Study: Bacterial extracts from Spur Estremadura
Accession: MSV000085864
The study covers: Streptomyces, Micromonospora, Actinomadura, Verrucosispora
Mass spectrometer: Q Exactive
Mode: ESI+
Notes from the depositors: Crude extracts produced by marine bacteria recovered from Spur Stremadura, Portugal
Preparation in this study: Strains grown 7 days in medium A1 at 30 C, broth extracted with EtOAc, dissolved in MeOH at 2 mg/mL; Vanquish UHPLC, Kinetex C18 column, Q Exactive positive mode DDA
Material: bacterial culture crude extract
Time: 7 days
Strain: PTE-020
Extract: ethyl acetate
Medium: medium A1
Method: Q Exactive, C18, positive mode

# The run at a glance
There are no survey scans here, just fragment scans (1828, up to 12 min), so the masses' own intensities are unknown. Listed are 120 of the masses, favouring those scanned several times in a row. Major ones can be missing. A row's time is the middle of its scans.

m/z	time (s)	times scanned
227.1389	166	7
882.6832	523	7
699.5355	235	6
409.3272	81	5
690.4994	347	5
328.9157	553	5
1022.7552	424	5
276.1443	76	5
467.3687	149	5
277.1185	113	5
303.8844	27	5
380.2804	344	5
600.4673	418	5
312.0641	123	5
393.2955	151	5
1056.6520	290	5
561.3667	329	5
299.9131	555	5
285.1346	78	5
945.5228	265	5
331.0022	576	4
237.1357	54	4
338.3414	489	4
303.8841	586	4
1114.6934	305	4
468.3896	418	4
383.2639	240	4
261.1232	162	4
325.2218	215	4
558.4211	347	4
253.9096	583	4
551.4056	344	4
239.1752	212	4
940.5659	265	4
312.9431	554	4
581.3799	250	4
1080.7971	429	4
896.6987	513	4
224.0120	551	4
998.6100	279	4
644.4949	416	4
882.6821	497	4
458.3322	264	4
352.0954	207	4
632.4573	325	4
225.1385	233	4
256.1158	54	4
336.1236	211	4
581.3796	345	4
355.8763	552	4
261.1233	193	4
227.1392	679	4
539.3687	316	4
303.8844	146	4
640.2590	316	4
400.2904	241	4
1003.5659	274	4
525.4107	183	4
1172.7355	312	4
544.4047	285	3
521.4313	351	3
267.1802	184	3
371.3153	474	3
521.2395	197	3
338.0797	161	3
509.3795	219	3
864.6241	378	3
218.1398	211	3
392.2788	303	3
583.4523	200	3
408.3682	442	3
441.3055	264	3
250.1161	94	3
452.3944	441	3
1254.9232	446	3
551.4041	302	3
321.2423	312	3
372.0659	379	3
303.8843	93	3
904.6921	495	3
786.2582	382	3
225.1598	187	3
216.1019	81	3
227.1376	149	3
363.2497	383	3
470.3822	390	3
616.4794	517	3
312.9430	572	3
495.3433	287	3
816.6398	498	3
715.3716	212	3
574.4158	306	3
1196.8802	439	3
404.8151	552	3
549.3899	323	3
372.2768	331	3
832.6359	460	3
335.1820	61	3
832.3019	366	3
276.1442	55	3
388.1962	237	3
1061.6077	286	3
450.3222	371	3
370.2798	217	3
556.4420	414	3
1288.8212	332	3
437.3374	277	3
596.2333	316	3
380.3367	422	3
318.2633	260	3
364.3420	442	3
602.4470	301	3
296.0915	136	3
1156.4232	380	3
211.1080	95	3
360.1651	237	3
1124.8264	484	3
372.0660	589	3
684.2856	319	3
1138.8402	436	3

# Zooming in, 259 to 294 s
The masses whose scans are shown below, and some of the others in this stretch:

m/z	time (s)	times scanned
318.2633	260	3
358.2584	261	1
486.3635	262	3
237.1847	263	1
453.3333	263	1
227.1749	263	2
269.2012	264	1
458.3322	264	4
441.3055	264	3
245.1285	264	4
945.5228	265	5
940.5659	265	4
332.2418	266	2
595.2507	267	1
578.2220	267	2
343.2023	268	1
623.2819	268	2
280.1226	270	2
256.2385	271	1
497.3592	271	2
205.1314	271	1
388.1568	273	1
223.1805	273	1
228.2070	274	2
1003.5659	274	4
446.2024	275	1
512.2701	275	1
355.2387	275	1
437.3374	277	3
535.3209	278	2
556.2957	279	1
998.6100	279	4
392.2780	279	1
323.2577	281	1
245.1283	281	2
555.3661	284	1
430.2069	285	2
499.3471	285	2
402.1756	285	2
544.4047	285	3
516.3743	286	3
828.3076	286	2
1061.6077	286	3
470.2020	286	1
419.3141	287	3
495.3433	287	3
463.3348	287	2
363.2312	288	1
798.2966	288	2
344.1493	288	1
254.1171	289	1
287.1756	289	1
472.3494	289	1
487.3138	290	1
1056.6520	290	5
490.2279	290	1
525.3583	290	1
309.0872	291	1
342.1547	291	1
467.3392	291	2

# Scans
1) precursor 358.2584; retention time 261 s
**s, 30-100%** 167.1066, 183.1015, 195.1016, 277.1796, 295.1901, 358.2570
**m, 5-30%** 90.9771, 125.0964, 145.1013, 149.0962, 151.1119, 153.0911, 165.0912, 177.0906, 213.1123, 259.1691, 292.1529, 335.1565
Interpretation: Tentative composition C19H36NO5+. Confidence 0.82.

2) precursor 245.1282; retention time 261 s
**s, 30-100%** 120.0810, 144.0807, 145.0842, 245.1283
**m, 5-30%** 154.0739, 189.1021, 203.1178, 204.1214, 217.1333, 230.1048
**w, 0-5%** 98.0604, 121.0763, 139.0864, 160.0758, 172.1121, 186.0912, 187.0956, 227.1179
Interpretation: Losses from the precursor: CO to 217.1333, C2H2O to 203.1178. Composition C14H17N2O2+; not identified further. Confidence 1.00.

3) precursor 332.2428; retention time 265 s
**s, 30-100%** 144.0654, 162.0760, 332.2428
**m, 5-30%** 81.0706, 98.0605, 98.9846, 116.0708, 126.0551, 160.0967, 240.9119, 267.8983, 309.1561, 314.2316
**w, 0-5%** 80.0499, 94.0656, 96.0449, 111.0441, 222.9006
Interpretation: Formula C17H33NO5 ([M+H]+), rings plus double bonds: 2. No structure assigned.

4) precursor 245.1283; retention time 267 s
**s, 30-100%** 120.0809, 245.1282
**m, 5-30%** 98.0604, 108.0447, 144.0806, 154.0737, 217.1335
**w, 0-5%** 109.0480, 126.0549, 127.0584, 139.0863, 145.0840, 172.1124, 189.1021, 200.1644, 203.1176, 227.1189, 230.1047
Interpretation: Composition C14H17N2O2+; not identified further. Confidence 1.00.

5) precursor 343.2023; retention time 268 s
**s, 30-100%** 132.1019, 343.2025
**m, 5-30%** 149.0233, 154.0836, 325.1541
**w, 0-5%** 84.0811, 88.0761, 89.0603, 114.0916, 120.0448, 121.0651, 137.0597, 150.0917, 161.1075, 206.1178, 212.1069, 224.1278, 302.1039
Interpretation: Small ions: 114.0916 C6H12NO+. Tentative formulas, best first: C20H27N2O3+ 0.25.

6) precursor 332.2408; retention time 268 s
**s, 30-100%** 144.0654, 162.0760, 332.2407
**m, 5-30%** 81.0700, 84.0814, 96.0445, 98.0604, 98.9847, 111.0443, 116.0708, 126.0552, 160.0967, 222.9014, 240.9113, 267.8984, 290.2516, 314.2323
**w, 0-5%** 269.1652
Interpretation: Small ions: 126.0552 C6H8NO2+, 116.0708 C5H10NO2+, 111.0443 C6H7O2+, 98.0604 C5H8NO+, 84.0814 C5H10N+.

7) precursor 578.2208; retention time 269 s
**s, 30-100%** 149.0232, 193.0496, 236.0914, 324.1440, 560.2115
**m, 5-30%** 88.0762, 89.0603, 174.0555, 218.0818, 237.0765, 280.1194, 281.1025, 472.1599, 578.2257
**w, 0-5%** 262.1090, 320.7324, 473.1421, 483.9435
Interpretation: Likely formula C28H35NO12 ([M+H]+, ion C28H36NO12+). Confidence 0.98. Likely class: Benzene and substituted derivatives.

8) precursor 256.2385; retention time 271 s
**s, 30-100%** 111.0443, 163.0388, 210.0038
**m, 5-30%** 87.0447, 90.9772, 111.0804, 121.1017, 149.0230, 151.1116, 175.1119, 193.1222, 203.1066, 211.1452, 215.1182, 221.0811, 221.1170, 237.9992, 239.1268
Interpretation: Not annotated.

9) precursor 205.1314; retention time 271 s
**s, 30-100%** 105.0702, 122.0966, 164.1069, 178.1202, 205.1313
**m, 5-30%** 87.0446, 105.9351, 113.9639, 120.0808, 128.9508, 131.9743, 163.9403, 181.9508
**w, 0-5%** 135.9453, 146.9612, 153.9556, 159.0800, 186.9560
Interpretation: Reads as inorganic or metal-containing ion. A better scan would help confirm this. Confidence 0.78.

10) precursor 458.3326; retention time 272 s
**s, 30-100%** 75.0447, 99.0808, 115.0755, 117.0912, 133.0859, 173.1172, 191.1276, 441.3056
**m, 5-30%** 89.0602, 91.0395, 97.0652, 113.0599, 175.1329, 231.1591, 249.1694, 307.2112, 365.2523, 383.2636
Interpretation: Likely formula C21H44O9 ([M+NH4]+, ion C21H48NO9+). Confidence 0.99.

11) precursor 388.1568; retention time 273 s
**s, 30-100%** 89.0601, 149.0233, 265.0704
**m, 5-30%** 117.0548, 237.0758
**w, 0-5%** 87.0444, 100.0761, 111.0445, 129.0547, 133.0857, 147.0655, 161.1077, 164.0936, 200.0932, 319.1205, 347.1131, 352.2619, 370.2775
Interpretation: Small ions: 117.0548 C5H9O3+, 89.0601 C4H9O2+.

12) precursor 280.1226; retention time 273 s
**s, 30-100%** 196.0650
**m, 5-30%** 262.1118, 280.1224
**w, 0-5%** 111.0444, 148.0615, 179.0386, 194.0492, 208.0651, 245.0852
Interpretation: Likely formula C12H17N5OS ([M+H]+, ion C12H18N5OS+). Confidence 0.97.
Ranked candidates for C12H17N5OS [M+H]+:
  CSc1nc(NCC=C(C)CO)c2c(ncn2C)n1 (0.19)
  CSc1nc(NCC=C(C)CO)c2ncn(C)c2n1 (in silico) (0.06)
  CSc1nc(N(C)CC=C(C)CO)c2[nH]cnc2n1 (in silico) (0.04)
  something else (0.71)

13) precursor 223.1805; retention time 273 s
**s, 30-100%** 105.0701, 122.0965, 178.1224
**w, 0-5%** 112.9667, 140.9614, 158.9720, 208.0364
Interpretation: Likely formula C13H19NO ([M+NH4]+, ion C13H23N2O+). Confidence 0.71.
Ranked candidates for C13H19NO [M+NH4]+:
  N-(2-phenylethyl)pentanamide, CCCCC(=O)NCCc1ccccc1 (0.06)
  3-methyl-n-(2-phenylethyl)butanamide, CC(C)CC(=O)NCCc1ccccc1 (0.04)
  something else (0.90)

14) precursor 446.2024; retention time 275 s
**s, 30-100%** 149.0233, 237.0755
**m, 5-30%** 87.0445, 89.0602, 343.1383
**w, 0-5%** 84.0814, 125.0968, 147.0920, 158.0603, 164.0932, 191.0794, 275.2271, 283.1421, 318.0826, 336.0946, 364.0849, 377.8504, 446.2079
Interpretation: Small ions: 89.0602 C4H9O2+, 87.0445 C4H7O2+. Tentative formulas, best first: C20H32NO10+ 0.83. If right, neutral C20H28O10, [M+NH4]+.

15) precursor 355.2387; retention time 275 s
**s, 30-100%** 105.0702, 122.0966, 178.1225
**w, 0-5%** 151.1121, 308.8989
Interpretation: Tentative composition C22H31N2O2+. Confidence 0.62.

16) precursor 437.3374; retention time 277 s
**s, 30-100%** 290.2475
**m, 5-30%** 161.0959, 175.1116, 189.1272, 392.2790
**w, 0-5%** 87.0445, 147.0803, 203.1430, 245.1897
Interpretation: Ion C25H45N2O4+; neutral C25H44N2O4, RDBE 5; structure open.

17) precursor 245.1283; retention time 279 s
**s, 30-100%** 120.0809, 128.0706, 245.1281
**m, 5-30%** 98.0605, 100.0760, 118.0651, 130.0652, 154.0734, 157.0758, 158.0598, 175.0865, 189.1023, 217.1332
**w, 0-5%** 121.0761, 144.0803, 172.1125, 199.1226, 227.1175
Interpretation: Composition C14H17N2O2+; not identified further. Confidence 1.00.

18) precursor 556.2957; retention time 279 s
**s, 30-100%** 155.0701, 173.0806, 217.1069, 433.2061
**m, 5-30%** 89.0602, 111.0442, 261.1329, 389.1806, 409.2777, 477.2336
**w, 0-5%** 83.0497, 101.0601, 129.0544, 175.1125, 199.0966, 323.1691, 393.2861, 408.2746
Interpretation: Likely formula C24H42O13 ([M+NH4]+, ion C24H46NO13+). Confidence 0.96.
Ranked candidates for C24H42O13 [M+NH4]+:
  O=C(CCCCC(=O)OCCOCCOC(=O)CCCCC(=O)OCCOCCO)OCCOCCO (in silico) (0.18)
  something else (0.82)

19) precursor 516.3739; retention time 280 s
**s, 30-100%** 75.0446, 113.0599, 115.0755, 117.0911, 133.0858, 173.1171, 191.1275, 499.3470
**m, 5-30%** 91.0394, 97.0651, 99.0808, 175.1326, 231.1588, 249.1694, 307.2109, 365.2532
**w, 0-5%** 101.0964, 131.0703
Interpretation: Likely formula C24H50O10 ([M+NH4]+, ion C24H54NO10+). Confidence 0.96.

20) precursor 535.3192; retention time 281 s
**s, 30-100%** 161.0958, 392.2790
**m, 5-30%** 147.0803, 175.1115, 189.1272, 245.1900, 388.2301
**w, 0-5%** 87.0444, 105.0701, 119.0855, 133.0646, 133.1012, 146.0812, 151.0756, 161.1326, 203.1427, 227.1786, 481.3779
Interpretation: Tentative formulas, best first: C29H47N2O5S+ 0.27.

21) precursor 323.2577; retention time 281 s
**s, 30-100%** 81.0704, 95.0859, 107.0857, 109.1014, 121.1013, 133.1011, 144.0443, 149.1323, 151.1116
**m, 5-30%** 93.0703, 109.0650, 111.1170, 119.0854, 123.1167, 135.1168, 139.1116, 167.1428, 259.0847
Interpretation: Composition C20H35O3+; not identified further. Confidence 0.99.

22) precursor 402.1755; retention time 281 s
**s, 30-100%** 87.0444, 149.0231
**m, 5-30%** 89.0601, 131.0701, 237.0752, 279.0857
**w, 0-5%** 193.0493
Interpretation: Likely formula C18H24O9 ([M+NH4]+, ion C18H28NO9+). Confidence 1.00. Likely class: Benzene and substituted derivatives.
Ranked candidates for C18H24O9 [M+NH4]+:
  CC(=O)OCCOCCOC(=O)c1ccccc1C(=O)OCCOCCO (in silico) (0.20)
  something else (0.80)

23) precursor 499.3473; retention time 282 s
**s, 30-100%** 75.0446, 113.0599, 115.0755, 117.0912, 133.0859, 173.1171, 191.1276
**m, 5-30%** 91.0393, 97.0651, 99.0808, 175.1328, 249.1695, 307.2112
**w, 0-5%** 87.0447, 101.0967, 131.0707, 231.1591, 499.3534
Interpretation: Comes out with scan 19, and together they fit one molecule, C24H50O10, as [M+NH4]+ there and [M+H]+ here. So this ion is probably C24H51O10+.

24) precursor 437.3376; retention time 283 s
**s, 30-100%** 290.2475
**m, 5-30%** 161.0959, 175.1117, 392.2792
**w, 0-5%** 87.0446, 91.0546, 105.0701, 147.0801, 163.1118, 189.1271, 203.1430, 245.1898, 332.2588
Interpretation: Formula only (level 4): C25H44N2O4, [M+H]+.

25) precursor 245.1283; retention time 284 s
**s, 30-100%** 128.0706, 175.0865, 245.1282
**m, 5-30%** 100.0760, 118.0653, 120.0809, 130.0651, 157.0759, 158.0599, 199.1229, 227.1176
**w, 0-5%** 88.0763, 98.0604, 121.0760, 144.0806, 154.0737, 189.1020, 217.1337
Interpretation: Composition C14H17N2O2+; not identified further. Confidence 1.00.

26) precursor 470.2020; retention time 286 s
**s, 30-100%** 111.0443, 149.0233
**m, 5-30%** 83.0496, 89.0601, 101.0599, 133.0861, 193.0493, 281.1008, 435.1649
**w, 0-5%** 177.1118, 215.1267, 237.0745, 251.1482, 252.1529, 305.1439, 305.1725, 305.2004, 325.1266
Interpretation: Likely formula C22H28O10 ([M+NH4]+, ion C22H32NO10+). Confidence 0.93.

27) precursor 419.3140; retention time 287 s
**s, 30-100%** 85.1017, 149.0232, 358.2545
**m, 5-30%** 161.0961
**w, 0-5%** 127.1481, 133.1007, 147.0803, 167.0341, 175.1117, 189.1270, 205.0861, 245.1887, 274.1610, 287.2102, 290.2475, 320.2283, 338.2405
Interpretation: Likely formula C26H42O4 ([M+H]+, ion C26H43O4+). Confidence 0.93.

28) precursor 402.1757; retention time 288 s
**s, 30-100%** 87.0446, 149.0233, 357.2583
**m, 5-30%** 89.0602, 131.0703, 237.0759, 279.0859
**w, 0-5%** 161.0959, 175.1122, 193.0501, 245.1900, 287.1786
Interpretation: Likely formula C18H24O9 ([M+NH4]+, ion C18H28NO9+). Confidence 0.99.
Ranked candidates for C18H24O9 [M+NH4]+:
  CC(=O)OCCOCCOC(=O)c1ccccc1C(=O)OCCOCCO (in silico) (0.20)
  something else (0.80)

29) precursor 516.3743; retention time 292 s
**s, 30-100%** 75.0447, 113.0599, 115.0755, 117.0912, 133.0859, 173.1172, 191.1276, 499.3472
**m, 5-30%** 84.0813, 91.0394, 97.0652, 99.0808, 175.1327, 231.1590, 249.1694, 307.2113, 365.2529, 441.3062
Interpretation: Likely formula C24H50O10 ([M+NH4]+, ion C24H54NO10+). Confidence 0.96.

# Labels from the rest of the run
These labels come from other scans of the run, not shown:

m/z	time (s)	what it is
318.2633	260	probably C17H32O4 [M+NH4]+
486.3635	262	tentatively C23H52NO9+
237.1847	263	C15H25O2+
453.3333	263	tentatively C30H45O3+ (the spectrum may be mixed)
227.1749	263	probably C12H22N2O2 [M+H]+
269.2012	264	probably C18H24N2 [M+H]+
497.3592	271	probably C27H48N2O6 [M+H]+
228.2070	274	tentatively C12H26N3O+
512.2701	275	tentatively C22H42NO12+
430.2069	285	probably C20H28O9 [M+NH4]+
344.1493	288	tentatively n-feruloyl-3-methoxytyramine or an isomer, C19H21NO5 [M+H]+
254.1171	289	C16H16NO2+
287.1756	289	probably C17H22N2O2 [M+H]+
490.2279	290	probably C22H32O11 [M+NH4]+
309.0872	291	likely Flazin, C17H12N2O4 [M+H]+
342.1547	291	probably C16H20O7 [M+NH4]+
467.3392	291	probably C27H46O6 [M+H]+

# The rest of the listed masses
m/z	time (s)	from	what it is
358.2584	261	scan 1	tentatively C19H36NO5+
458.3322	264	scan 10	probably C21H44O9 [M+NH4]+
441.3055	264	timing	probably [M+H]+ of the molecule that gives 458.3322 (C21H44O9)
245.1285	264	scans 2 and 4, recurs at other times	C14H17N2O2+ (perhaps background, or a peak's tail)
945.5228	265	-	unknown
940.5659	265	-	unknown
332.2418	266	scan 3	probably C17H33NO5 [M+H]+
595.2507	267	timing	probably [M+NH4]+ of the molecule that gives 578.2220 (C28H35NO12)
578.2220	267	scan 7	probably C28H35NO12 [M+H]+
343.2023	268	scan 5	unknown
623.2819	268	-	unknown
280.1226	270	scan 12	probably C12H17N5OS [M+H]+
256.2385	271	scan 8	unknown
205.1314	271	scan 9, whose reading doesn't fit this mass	unknown
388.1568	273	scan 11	unknown
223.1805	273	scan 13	probably C13H19NO [M+NH4]+
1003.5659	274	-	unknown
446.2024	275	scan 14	unknown
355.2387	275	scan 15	tentatively C22H31N2O2+
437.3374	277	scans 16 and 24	probably C25H44N2O4 [M+H]+
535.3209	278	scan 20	unknown
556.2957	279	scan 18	probably C24H42O13 [M+NH4]+
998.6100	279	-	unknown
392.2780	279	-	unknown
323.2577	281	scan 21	C20H35O3+
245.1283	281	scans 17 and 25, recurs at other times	C14H17N2O2+ (perhaps background, or a peak's tail)
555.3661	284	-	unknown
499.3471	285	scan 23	probably C24H50O10 [M+H]+
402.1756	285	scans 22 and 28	probably C18H24O9 [M+NH4]+
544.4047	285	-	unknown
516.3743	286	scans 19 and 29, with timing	probably [M+NH4]+ of the molecule that gives 499.3471 (C24H50O10)
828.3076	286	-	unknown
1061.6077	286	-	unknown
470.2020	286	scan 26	probably C22H28O10 [M+NH4]+
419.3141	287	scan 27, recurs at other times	probably C26H42O4 [M+H]+ (perhaps background, or a peak's tail)
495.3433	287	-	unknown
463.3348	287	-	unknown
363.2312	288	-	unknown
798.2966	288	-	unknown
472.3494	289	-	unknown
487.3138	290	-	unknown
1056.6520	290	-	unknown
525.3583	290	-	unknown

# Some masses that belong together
- At 264 s, 2 masses probably come from one molecule, C21H44O9: 458.3322 [M+NH4]+ and 441.3055 [M+H]+.
- At 267 s, 2 masses probably come from one molecule, C28H35NO12: 578.2220 [M+H]+ and 595.2507 [M+NH4]+.
- At 285 s, 2 masses probably come from one molecule, C24H50O10: 499.3471 [M+H]+ and 516.3743 [M+NH4]+.